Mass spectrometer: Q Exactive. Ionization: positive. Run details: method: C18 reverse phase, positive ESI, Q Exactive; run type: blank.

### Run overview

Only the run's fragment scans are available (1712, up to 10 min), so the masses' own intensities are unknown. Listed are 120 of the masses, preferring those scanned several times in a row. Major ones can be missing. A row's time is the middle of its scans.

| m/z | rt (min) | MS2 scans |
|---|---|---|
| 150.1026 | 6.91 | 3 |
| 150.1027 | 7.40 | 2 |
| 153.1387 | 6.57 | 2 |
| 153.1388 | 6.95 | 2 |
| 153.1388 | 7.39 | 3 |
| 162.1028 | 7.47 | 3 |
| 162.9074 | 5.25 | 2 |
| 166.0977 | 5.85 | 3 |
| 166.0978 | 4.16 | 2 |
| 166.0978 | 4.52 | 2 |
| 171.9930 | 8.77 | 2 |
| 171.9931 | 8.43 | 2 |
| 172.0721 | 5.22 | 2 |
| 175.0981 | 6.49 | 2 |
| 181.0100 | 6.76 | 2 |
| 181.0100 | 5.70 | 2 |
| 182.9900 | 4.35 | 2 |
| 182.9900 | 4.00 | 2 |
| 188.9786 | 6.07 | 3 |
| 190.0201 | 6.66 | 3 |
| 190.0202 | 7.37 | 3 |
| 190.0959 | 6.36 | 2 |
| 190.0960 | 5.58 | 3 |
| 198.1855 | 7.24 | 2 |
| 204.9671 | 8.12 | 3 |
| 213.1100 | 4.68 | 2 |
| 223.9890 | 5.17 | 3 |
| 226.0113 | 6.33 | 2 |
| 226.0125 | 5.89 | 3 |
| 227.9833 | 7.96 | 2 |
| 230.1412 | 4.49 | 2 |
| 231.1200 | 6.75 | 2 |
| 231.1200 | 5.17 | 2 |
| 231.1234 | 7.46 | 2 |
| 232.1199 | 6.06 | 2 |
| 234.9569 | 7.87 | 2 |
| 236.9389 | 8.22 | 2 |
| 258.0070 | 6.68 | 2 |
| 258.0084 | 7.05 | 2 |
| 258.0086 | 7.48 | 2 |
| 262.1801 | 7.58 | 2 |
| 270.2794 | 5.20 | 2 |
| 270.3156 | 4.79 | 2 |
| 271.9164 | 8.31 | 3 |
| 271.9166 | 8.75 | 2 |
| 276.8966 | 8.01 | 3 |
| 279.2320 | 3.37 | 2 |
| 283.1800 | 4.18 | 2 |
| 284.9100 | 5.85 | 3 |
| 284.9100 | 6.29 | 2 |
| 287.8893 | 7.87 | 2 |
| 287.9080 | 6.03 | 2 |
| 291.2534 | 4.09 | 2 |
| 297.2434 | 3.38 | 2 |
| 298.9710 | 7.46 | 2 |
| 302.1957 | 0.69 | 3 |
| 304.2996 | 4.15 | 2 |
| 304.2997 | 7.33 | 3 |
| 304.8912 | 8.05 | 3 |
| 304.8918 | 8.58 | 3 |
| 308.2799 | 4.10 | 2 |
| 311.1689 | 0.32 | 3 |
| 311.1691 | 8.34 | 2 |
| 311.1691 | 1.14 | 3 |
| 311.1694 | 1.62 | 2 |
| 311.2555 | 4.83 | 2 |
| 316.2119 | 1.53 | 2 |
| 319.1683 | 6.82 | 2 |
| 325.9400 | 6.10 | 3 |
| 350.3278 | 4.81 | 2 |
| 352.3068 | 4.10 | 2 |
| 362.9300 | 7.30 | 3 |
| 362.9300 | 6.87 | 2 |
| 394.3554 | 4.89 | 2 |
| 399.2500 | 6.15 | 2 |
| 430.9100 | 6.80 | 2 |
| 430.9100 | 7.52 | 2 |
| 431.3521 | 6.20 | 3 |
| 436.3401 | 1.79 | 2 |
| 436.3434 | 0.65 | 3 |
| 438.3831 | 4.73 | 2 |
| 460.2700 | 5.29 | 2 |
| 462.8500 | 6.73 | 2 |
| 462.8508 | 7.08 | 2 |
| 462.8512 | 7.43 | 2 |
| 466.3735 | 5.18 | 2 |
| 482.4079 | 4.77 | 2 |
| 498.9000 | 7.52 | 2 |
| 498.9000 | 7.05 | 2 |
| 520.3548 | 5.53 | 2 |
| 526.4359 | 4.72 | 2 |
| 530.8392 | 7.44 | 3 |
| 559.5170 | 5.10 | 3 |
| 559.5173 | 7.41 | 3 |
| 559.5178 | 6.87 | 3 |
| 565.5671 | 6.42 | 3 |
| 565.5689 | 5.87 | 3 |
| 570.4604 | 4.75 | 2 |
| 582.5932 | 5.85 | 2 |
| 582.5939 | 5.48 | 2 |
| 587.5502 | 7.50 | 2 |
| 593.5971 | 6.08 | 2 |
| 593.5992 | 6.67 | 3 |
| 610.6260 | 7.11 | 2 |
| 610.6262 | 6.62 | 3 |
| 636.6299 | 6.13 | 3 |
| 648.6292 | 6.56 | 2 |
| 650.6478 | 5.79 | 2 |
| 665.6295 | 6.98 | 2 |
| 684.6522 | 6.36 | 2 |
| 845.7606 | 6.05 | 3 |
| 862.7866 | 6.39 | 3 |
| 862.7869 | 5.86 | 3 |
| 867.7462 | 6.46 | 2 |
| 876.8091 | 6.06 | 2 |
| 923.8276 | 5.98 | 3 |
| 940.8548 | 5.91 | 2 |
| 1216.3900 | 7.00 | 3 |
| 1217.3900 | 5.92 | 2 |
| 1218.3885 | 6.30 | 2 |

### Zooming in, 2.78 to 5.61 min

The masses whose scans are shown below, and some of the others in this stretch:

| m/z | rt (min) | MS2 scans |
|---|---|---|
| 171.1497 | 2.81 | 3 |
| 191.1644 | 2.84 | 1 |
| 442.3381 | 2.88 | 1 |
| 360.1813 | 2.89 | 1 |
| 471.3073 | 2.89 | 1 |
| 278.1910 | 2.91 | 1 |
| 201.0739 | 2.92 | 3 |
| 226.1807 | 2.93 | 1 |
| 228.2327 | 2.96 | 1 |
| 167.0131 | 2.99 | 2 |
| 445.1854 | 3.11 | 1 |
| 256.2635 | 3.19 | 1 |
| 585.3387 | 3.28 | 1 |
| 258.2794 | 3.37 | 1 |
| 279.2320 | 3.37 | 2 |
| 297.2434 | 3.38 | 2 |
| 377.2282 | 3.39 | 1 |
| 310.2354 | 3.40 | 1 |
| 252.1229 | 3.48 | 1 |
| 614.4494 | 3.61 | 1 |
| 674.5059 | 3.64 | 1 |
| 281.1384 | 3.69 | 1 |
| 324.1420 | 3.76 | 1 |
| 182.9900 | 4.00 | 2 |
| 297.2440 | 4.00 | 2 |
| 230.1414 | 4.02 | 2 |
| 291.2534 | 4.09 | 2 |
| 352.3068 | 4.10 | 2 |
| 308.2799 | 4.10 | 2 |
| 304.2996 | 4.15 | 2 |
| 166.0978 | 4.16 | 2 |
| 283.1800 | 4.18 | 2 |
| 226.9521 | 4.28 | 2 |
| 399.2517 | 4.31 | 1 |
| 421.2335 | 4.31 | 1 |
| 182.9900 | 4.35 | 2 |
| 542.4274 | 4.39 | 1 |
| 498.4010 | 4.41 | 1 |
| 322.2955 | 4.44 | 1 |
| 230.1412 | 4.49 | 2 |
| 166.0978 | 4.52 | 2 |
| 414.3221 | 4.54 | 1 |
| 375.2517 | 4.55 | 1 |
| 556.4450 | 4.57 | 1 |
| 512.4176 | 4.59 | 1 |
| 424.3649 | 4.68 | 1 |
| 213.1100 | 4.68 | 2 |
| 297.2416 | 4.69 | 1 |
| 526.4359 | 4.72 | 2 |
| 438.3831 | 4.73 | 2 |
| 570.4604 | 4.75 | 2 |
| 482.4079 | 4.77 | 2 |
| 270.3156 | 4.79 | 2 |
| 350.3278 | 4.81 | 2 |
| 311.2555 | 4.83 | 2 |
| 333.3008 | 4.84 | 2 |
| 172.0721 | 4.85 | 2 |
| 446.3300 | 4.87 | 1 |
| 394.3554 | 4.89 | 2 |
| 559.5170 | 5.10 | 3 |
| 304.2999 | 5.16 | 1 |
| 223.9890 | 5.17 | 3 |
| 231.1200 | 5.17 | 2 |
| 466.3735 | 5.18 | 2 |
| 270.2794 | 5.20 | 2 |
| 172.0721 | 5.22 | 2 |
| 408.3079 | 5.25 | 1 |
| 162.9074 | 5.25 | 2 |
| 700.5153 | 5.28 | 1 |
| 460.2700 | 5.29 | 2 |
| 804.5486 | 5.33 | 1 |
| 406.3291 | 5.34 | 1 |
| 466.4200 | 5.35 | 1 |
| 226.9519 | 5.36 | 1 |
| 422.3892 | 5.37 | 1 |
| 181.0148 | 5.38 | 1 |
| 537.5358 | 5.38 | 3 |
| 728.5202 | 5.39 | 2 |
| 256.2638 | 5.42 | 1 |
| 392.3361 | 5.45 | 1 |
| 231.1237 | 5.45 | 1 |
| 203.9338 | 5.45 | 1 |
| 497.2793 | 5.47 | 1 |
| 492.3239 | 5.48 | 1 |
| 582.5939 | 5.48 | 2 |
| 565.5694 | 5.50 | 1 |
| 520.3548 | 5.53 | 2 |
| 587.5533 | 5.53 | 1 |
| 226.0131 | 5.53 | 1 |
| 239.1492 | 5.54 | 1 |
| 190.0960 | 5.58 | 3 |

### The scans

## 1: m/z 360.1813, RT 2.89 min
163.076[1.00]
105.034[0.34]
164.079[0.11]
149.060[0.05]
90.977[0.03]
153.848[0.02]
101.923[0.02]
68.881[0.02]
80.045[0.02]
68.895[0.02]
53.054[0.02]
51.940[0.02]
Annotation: Tentatively Di(propylene glycol) dibenzoate, CC(COCC(C)OC(=O)c1ccccc1)OC(=O)c1ccccc1 (C20H22O5, [M+NH4]+). Estimated probability 0.62. Class: Benzene and substituted derivatives.
Peak assignments: 105.034 C7H5O+ | 149.060 C9H9O2+ | 163.076 C10H11O2+
Candidates for C20H22O5 [M+NH4]+, with the chance of each: Di(propylene glycol) dibenzoate, CC(COCC(C)OC(=O)c1ccccc1)OC(=O)c1ccccc1 (62%) | 2-(2-benzoyloxypropoxy)propyl benzoate, CC(COC(=O)c1ccccc1)OCC(C)OC(=O)c1ccccc1 (14%) | 2-(1-benzoyloxypropan-2-yloxy)propyl benzoate, CC(COC(=O)c1ccccc1)OC(C)COC(=O)c1ccccc1 (6%) | 3-(3-benzoyloxypropoxy)propyl benzoate, O=C(OCCCOCCCOC(=O)c1ccccc1)c1ccccc1 (4%) | something else (14%)

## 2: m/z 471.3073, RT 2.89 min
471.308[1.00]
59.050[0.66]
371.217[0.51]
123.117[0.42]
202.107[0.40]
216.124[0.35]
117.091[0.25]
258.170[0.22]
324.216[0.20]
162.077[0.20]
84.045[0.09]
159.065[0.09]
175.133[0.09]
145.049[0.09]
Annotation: Ion formula probably C24H43N2O7+. This scan alone may not settle the call. Estimated probability 0.76.
Peak assignments: 59.050 C3H7O+ | 84.045 C4H6NO+ | 117.091 C6H13O2+ | 123.117 C9H15+ | 145.049 C6H9O4+ | 159.065 C7H11O4+ | 162.077 C6H12NO4+ | 175.133 C9H19O3+ | 202.107 C9H16NO4+ | 216.124 C10H18NO4+ | 258.170 C13H24NO4+ | 324.216 C18H30NO4+ | 371.217 C18H31N2O6+ | 471.308 C24H43N2O7+ (precursor)

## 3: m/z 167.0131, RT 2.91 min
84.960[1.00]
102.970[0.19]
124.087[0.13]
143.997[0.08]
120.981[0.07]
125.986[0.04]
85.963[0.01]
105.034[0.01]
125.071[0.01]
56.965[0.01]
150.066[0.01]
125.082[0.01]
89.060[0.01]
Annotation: Likely calcium adduct ion: CaC5H7N2O2+. Estimated probability 0.89.

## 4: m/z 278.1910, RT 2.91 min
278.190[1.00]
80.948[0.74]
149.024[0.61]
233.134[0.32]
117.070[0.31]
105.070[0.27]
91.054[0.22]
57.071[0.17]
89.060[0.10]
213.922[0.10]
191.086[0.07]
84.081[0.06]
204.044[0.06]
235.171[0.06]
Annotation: Composition C20H24N+; not identified further.

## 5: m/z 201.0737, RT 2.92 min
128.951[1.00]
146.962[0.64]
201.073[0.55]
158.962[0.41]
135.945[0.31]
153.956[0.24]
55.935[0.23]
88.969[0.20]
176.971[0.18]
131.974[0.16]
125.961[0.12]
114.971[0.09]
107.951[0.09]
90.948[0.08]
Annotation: Reads as inorganic or metal-containing ion. Estimated probability 0.80.

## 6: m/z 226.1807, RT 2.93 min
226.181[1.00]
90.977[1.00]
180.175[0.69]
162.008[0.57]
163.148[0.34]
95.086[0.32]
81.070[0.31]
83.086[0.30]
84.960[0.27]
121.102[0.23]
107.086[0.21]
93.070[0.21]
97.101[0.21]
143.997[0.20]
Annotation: Ion formula probably C13H24NO2+. Estimated probability 0.88.
Peak assignments: 81.070 C6H9+ | 83.086 C6H11+ | 93.070 C7H9+ | 95.086 C7H11+ | 97.101 C7H13+ | 107.086 C8H11+ | 121.102 C9H13+ | 163.148 C12H19+ (CH5NO2 lost) | 180.175 C12H22N+ (CH2O2 lost) | 226.181 C13H24NO2+ (precursor)

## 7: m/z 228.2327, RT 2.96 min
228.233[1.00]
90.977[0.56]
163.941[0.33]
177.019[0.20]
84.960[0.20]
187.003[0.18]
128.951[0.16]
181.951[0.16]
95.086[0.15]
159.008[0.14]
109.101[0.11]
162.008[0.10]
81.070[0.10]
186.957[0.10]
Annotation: Ion formula probably C14H30NO+. Another ion of the same compound would help confirm this. Some main peaks are unassigned, so the spectrum may be mixed.

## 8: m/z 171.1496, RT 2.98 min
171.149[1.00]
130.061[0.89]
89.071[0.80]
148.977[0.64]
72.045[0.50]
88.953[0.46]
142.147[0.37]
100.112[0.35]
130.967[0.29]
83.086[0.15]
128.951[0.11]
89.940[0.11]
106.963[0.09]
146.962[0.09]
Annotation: Ion C9H19N2O+, likely [M+H]+ of C9H18N2O; structure open.

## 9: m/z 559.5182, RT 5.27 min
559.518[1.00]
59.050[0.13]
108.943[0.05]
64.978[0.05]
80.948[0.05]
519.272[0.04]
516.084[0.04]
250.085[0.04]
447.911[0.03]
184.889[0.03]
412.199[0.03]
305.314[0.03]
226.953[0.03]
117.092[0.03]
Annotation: Reads as inorganic or metal-containing ion. This scan alone may not settle the call. Estimated probability 0.72.

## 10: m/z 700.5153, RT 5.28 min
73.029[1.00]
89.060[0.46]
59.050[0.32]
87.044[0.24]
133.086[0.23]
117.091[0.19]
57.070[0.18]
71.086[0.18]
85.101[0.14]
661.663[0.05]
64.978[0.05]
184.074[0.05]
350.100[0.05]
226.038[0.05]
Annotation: Small ions: 89.060 C4H9O2+, 87.044 C4H7O2+, 85.101 C6H13+, 73.029 C3H5O2+, 71.086 C5H11+, 59.050 C3H7O+, 57.070 C4H9+.

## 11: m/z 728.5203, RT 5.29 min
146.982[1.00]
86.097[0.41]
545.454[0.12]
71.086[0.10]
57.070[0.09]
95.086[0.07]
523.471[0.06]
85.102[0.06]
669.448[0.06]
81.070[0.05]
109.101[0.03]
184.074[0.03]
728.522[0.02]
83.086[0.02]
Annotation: Ion C38H76NNaO8P+, likely [M+Na]+ of C38H76NO8P; structure open. Estimated probability 0.92.
Peak assignments: 57.070 C4H9+ | 71.086 C5H11+ | 81.070 C6H9+ | 85.102 C6H13+ | 86.097 C5H12N+ | 95.086 C7H11+ | 146.982 C2H5NaO4P+ | 545.454 C33H62NaO4+ | 669.448 C35H67NaO8P+ (C3H9N lost) | 728.522 C38H76NNaO8P+ (precursor)

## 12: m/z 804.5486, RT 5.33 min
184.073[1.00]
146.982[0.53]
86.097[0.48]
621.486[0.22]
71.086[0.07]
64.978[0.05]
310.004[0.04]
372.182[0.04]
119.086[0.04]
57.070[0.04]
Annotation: Ion formula probably C44H80NNaO8P+. Estimated probability 0.88.
Peak assignments: 71.086 C5H11+ | 86.097 C5H12N+ | 119.086 C9H11+ | 146.982 C2H5NaO4P+ | 372.182 C21H26NO5+

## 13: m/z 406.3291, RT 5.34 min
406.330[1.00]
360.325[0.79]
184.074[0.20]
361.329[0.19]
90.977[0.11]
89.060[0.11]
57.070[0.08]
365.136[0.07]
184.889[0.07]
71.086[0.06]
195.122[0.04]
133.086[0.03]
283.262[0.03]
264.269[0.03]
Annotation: Ion C23H45NNaO3+, likely [M+Na]+ of C23H45NO3; structure open. Another ion of the same compound would help confirm this. Estimated probability 0.89.
Peak assignments: 57.070 C4H9+ | 71.086 C5H11+ | 283.262 C18H35O2+ | 360.325 C22H43NNaO+ (CH2O2 lost) | 406.330 C23H45NNaO3+ (precursor)

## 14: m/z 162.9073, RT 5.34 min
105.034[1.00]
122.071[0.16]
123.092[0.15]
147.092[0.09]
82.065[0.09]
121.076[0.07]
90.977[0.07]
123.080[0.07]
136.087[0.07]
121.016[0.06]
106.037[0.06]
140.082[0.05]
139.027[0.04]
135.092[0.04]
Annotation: No confident match or formula.

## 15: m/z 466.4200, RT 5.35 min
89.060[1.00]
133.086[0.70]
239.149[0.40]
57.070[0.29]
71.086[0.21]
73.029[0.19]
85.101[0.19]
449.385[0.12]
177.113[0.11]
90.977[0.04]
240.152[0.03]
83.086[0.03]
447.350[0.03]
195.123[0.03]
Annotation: Small ions: 89.060 C4H9O2+, 85.101 C6H13+, 73.029 C3H5O2+, 71.086 C5H11+, 57.070 C4H9+.

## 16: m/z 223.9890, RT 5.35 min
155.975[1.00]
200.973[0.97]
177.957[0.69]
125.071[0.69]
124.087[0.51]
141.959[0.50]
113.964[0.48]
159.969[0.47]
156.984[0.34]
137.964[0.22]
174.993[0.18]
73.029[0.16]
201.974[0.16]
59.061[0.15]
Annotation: Reads as inorganic or metal-containing ion. Estimated probability 0.80.

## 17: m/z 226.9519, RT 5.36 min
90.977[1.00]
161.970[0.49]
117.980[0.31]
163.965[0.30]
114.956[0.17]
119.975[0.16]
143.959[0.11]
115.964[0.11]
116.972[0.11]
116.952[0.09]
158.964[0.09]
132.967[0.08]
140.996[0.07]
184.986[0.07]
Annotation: Reads as salt cluster ion. Estimated probability 0.80.

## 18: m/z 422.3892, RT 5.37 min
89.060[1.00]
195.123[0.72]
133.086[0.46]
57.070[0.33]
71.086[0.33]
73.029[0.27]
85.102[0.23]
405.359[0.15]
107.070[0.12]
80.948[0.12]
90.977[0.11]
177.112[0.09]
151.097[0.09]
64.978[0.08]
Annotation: Small ions: 107.070 C4H11O3+, 89.060 C4H9O2+, 85.102 C6H13+, 73.029 C3H5O2+, 71.086 C5H11+, 57.070 C4H9+.

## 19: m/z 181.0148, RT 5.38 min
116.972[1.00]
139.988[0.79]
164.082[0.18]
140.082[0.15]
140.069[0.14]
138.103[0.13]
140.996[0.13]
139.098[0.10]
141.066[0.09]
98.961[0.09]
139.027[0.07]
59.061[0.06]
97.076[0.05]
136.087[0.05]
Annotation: Likely nickel adduct ion: NiC6H9N3+. Estimated probability 0.54.

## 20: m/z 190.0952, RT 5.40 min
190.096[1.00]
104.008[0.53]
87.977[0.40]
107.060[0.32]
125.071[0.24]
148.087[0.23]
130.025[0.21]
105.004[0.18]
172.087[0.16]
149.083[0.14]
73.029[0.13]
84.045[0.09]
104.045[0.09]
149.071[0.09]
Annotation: Small ions: 107.060 C6H7N2+, 84.045 C4H6NO+.

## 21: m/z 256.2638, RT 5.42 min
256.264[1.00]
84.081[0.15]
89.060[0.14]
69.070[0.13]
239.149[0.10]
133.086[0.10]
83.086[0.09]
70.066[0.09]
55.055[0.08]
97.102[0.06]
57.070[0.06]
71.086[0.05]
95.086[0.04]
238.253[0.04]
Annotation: Ion C16H34NO+, likely [M+H]+ of C16H33NO; structure open. Estimated probability 0.71.
Peak assignments: 55.055 C4H7+ | 57.070 C4H9+ | 69.070 C5H9+ | 70.066 C4H8N+ | 71.086 C5H11+ | 83.086 C6H11+ | 84.081 C5H10N+ | 95.086 C7H11+ | 97.102 C7H13+ | 238.253 C16H32N+ (H2O lost) | 256.264 C16H34NO+ (precursor)

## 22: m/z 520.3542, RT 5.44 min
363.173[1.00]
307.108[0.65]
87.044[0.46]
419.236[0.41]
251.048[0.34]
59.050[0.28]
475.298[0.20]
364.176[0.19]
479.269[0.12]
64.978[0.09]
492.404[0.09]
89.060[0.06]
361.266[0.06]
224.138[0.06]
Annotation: Tentatively bis(2,4-ditert-butylphenyl) ethyl phosphate, CCOP(=O)(Oc1ccc(C(C)(C)C)cc1C(C)(C)C)Oc1ccc(C(C)(C)C)cc1C(C)(C)C (C30H47O4P, [M+NH4]+). Estimated probability 0.52.
Peak assignments: 59.050 C3H7O+ | 251.048 C12H12O4P+ | 307.108 C16H20O4P+ | 363.173 C20H28O4P+ | 419.236 C24H36O4P+ | 475.298 C28H44O4P+ (C2H7N lost)
Candidates for C30H47O4P [M+NH4]+, with the chance of each: bis(2,4-ditert-butylphenyl) ethyl phosphate, CCOP(=O)(Oc1ccc(C(C)(C)C)cc1C(C)(C)C)Oc1ccc(C(C)(C)C)cc1C(C)(C)C (52%) | something else (48%)

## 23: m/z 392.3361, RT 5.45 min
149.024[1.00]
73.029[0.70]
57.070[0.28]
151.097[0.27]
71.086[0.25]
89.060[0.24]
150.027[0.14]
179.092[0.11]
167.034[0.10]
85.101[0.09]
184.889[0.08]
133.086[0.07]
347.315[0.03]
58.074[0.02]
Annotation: Ion C21H46NO5+, likely [M+NH4]+ of C21H42O5; structure open. Estimated probability 0.78.
Peak assignments: 57.070 C4H9+ | 71.086 C5H11+ | 73.029 C3H5O2+ | 85.101 C6H13+ | 151.097 C6H15O4+ | 179.092 C7H15O5+
Candidates for C21H42O5 [M+NH4]+, with the chance of each: CCCCCCCCCCCCCCOCCOCCOCCOC=O (in silico) (19%) | something else (81%)

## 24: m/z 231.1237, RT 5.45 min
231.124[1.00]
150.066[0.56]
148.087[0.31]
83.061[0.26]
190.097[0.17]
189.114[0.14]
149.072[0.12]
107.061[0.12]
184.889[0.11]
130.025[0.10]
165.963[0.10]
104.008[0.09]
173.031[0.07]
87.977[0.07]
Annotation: Composition C12H15N4O+; not identified further. This scan alone may not settle the call. Estimated probability 0.95.
Peak assignments: 83.061 C4H7N2+ | 107.061 C6H7N2+ | 148.087 C8H10N3+ (C4H5NO lost) | 149.072 C8H9N2O+ (C4H6N2 lost) | 150.066 C7H8N3O+ (C5H7N lost) | 189.114 C10H13N4+ (C2H2O lost) | 190.097 C10H12N3O+ (C2H3N lost) | 231.124 C12H15N4O+ (precursor)

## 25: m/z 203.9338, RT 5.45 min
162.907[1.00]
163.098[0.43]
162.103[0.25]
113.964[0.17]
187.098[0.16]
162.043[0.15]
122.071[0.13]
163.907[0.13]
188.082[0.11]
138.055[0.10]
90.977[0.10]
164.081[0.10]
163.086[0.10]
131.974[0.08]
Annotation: Reads as inorganic or metal-containing ion. This scan alone may not settle the call. Estimated probability 0.78.

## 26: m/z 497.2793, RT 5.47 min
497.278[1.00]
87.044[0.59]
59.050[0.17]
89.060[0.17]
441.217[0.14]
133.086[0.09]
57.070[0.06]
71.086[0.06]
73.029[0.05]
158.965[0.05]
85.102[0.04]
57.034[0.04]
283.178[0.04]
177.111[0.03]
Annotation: Composition C28H43NaO4P+; not identified further. Another ion of the same compound would help confirm this.

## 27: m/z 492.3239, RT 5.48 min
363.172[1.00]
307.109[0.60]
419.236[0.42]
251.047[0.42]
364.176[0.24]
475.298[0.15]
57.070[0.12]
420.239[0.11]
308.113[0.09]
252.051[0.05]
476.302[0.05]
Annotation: Tentatively bis(2,4-ditert-butylphenyl) hydrogen phosphate, CC(C)(C)c1ccc(OP(=O)(O)Oc2ccc(C(C)(C)C)cc2C(C)(C)C)c(C(C)(C)C)c1 (C28H43O4P, [M+NH4]+). Estimated probability 0.64.
Peak assignments: 57.070 C4H9+ | 251.047 C12H12O4P+ | 307.109 C16H20O4P+ | 363.172 C20H28O4P+ | 419.236 C24H36O4P+ (C4H11N lost) | 475.298 C28H44O4P+ (NH3 lost)
Candidates for C28H43O4P [M+NH4]+, with the chance of each: bis(2,4-ditert-butylphenyl) hydrogen phosphate, CC(C)(C)c1ccc(OP(=O)(O)Oc2ccc(C(C)(C)C)cc2C(C)(C)C)c(C(C)(C)C)c1 (64%) | bis(2,6-ditert-butylphenyl) hydrogen phosphate, CC(C)(C)c1cccc(C(C)(C)C)c1OP(=O)(O)Oc1c(C(C)(C)C)cccc1C(C)(C)C (4%) | bis(3,5-ditert-butylphenyl) hydrogen phosphate, CC(C)(C)c1cc(OP(=O)(O)Oc2cc(C(C)(C)C)cc(C(C)(C)C)c2)cc(C(C)(C)C)c1 (3%) | something else (29%)

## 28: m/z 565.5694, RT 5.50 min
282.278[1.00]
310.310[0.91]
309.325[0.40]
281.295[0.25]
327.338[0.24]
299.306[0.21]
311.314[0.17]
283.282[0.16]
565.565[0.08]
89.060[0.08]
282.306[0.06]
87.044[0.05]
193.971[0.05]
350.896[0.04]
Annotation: [M+H]+ of C36H72N2O2; probably N-[2-(hexadecanoylamino)ethyl]octadecanamide, CCCCCCCCCCCCCCCCCC(=O)NCCNC(=O)CCCCCCCCCCCCCCC or a near isomer. Estimated probability 0.73.
Peak assignments: 87.044 C4H7O2+ | 281.295 C18H37N2+ | 282.278 C18H36NO+ | 299.306 C18H39N2O+ | 310.310 C20H40NO+ | 327.338 C20H43N2O+ | 565.565 C36H73N2O2+ (precursor)

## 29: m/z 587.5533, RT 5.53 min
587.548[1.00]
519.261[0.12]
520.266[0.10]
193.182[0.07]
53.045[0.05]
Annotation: Appears at about the same time as scan 28, and together they fit one molecule, C36H72N2O2, as [M+H]+ there and [M+Na]+ here. The ion is then C36H72N2NaO2+.

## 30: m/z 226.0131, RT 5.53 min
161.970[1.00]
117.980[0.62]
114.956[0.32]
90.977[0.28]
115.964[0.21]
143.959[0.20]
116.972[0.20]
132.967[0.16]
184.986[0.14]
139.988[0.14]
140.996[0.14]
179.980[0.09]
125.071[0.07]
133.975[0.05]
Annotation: Reads as inorganic or metal-containing ion. Estimated probability 0.80.

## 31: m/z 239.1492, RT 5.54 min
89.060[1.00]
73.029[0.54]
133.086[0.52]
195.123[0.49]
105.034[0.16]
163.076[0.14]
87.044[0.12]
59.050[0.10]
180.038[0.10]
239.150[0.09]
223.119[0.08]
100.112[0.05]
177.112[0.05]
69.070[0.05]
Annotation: Likely pentaethylene glycol, OCCOCCOCCOCCOCCO (C10H22O6, [M+H]+). Estimated probability 0.86.
Peak assignments: 59.050 C3H7O+ | 69.070 C5H9+ | 73.029 C3H5O2+ | 87.044 C4H7O2+ | 89.060 C4H9O2+ (piece *CCOCCO) | 105.034 C7H5O+ | 133.086 C6H13O3+ (piece *CCOCCOCCO) | 177.112 C8H17O4+ (piece *CCOCCOCCOCCO) | 195.123 C8H19O5+ (C2H4O lost) | 223.119 C9H19O6+ (CH4 lost) | 239.150 C10H23O6+ (precursor)
Candidates for C10H22O6 [M+H]+, with the chance of each: pentaethylene glycol, OCCOCCOCCOCCOCCO (86%) | something else (14%)

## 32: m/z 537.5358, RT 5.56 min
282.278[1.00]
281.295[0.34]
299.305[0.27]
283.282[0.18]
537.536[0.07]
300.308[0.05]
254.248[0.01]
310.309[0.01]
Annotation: [M+H]+ of C34H68N2O2; a weak lead is N-[2-(hexadecanoylamino)ethyl]hexadecanamide, CCCCCCCCCCCCCCCC(=O)NCCNC(=O)CCCCCCCCCCCCCCC or something close to it. Estimated probability 0.68. Class: Fatty Acyls.
Peak assignments: 281.295 C18H37N2+ | 282.278 C18H36NO+ | 299.305 C18H39N2O+ | 537.536 C34H69N2O2+ (precursor)

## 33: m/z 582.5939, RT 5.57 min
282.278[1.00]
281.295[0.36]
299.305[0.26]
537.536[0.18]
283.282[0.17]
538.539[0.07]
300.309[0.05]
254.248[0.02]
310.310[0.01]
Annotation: Appears at about the same time as scan 28, and together they fit one molecule, C36H72N2O2, as [M+H]+ there and [M+NH4]+ here. [M+NH4]+ of C36H72N2O2; a weak lead is N-[2-(hexadecanoylamino)ethyl]octadecanamide, CCCCCCCCCCCCCCCCCC(=O)NCCNC(=O)CCCCCCCCCCCCCCC or something close to it. Estimated probability 0.50.
Peak assignments: 281.295 C18H37N2+ | 282.278 C18H36NO+ | 299.305 C18H39N2O+ | 537.536 C34H69N2O2+ (C2H7N lost)

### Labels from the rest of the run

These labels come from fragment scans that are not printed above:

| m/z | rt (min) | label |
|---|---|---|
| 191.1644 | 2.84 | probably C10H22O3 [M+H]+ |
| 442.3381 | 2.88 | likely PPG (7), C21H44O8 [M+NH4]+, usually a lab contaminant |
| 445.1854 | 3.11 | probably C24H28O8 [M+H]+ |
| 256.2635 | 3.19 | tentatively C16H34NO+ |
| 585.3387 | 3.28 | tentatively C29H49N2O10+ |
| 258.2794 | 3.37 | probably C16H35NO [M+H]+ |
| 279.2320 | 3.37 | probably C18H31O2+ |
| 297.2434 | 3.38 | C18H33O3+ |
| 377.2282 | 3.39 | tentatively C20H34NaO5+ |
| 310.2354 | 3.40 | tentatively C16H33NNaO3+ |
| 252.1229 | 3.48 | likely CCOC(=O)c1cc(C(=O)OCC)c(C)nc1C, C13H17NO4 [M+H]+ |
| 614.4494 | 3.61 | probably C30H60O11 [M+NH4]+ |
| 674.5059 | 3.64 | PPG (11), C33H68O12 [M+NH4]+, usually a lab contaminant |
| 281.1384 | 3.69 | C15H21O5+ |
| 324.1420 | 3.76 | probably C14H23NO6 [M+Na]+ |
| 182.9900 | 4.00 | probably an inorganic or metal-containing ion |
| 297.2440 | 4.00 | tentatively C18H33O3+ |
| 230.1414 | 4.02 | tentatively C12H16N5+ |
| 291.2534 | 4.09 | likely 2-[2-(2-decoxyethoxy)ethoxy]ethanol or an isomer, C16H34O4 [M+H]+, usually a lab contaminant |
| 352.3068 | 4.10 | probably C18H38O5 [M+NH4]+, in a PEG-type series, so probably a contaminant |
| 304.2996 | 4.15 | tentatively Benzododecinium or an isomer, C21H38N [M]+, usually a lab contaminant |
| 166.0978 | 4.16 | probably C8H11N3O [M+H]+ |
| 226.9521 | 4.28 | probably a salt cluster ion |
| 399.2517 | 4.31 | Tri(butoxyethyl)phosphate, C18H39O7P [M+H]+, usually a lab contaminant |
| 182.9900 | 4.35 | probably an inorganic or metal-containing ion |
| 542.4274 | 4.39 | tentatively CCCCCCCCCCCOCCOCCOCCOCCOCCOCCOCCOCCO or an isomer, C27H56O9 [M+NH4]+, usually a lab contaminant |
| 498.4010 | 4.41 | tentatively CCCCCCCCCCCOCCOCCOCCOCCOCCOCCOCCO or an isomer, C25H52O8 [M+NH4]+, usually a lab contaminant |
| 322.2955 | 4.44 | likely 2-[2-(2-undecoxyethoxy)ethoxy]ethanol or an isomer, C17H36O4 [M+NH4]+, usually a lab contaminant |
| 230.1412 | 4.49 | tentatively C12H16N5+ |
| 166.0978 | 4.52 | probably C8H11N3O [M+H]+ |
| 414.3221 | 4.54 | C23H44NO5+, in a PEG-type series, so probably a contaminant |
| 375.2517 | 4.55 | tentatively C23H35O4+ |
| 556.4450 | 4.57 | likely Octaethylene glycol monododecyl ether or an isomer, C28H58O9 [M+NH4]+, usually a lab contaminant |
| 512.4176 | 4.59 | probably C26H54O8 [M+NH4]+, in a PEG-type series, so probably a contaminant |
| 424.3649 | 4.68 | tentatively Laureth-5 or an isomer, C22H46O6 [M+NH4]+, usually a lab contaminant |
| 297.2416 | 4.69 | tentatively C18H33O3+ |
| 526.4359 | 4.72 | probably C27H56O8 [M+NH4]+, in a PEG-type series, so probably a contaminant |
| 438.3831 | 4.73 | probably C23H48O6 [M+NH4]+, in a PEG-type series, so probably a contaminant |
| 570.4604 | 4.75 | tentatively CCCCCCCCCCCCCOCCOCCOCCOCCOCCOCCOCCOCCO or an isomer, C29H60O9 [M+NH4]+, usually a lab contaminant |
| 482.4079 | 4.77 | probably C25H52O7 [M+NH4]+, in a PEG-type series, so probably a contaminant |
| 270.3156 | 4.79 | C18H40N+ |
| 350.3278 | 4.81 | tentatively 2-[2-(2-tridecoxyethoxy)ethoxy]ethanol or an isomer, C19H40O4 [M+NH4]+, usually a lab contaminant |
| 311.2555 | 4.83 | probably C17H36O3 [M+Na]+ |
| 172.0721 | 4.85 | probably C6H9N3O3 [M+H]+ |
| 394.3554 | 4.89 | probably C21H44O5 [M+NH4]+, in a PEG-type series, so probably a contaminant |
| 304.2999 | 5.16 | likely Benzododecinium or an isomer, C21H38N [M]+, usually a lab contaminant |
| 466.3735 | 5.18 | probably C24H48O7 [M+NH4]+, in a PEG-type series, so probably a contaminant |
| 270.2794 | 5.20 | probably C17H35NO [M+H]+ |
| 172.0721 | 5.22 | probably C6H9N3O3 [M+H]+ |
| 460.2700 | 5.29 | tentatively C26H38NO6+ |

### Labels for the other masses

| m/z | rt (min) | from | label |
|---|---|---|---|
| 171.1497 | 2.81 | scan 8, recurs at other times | probably C9H18N2O [M+H]+ (perhaps background, or a peak's tail) |
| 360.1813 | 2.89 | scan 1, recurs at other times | tentatively Di(propylene glycol) dibenzoate, C20H22O5 [M+NH4]+, usually a lab contaminant (perhaps background, or a peak's tail) |
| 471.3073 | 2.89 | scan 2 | tentatively C24H43N2O7+ |
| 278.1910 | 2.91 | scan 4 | probably C20H24N+ |
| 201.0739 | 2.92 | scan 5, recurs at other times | probably an inorganic or metal-containing ion (perhaps background, or a peak's tail) |
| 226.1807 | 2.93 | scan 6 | tentatively C13H24NO2+ |
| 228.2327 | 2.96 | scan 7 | tentatively C14H30NO+ (the spectrum may be mixed) |
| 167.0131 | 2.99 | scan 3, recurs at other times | probably a calcium adduct ion (perhaps background, or a peak's tail) |
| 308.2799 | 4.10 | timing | probably [M+NH4]+ of the molecule that gives 291.2534 (likely 2-[2-(2-decoxyethoxy)ethoxy]ethanol or an isomer), usually a lab contaminant |
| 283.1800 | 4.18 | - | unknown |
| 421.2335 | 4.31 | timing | probably [M+Na]+ of the molecule that gives 399.2517 (Tri(butoxyethyl)phosphate), usually a lab contaminant |
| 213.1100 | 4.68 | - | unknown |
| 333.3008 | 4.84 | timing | probably [M+H]+ of the molecule that gives 350.3278 (tentatively 2-[2-(2-tridecoxyethoxy)ethoxy]ethanol or an isomer), usually a lab contaminant |
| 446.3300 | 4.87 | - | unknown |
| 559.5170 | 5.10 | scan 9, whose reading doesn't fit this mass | unknown |
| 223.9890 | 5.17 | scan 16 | probably an inorganic or metal-containing ion |
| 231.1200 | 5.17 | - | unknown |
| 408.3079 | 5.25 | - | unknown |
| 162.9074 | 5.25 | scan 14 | unknown |
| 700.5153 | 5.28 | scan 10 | unknown |
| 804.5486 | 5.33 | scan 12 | tentatively C44H80NNaO8P+ |
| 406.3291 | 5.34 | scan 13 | probably C23H45NO3 [M+Na]+ |
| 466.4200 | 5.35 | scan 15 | unknown |
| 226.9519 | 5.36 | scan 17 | probably a salt cluster ion |
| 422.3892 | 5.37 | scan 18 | unknown |
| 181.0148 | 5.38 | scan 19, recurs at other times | probably a nickel adduct ion (perhaps background, or a peak's tail) |
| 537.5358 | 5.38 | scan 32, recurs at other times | tentatively N-[2-(hexadecanoylamino)ethyl]hexadecanamide or an isomer, C34H68N2O2 [M+H]+, usually a lab contaminant (perhaps background, or a peak's tail) |
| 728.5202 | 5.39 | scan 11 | probably C38H76NO8P [M+Na]+ |
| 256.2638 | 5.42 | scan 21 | probably C16H33NO [M+H]+ |
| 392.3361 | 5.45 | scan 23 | probably C21H42O5 [M+NH4]+, in a PEG-type series, so probably a contaminant |
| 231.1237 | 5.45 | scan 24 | probably C12H15N4O+ |
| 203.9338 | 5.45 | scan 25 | probably an inorganic or metal-containing ion |
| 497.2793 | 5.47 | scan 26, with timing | probably [M+Na]+ of the molecule that gives 492.3239 (C28H43O4P), usually a lab contaminant |
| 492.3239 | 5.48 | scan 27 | tentatively bis(2,4-ditert-butylphenyl) hydrogen phosphate, C28H43O4P [M+NH4]+, usually a lab contaminant |
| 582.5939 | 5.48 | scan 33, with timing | probably [M+NH4]+ of the molecule that gives 565.5694 (likely N-[2-(hexadecanoylamino)ethyl]octadecanamide or an isomer), usually a lab contaminant |
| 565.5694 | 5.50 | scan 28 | likely N-[2-(hexadecanoylamino)ethyl]octadecanamide or an isomer, C36H72N2O2 [M+H]+, usually a lab contaminant |
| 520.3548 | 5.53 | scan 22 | tentatively bis(2,4-ditert-butylphenyl) ethyl phosphate, C30H47O4P [M+NH4]+, usually a lab contaminant |
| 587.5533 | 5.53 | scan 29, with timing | probably [M+Na]+ of the molecule that gives 565.5694 (likely N-[2-(hexadecanoylamino)ethyl]octadecanamide or an isomer), usually a lab contaminant |
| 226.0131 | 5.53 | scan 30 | probably an inorganic or metal-containing ion |
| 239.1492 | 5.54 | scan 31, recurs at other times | likely pentaethylene glycol, C10H22O6 [M+H]+, usually a lab contaminant (perhaps background, or a peak's tail) |
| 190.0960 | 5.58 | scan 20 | unknown |

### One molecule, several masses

- At 4.09 min, 2 masses probably come from one molecule, likely 2-[2-(2-decoxyethoxy)ethoxy]ethanol or an isomer (C16H34O4), usually a lab contaminant: 291.2534 [M+H]+ and 308.2799 [M+NH4]+.
- At 4.31 min, 2 masses probably come from one molecule, Tri(butoxyethyl)phosphate (C18H39O7P), usually a lab contaminant: 399.2517 [M+H]+ and 421.2335 [M+Na]+.
- At 4.81 min, 2 masses probably come from one molecule, tentatively 2-[2-(2-tridecoxyethoxy)ethoxy]ethanol or an isomer (C19H40O4), usually a lab contaminant: 350.3278 [M+NH4]+ and 333.3008 [M+H]+.
- At 5.48 min, 2 masses probably come from one molecule, tentatively bis(2,4-ditert-butylphenyl) hydrogen phosphate (C28H43O4P), usually a lab contaminant: 492.3239 [M+NH4]+ and 497.2793 [M+Na]+.
- At 5.50 min, 3 masses probably come from one molecule, likely N-[2-(hexadecanoylamino)ethyl]octadecanamide or an isomer (C36H72N2O2), usually a lab contaminant: 565.5694 [M+H]+, 587.5533 [M+Na]+ and 582.5939 [M+NH4]+.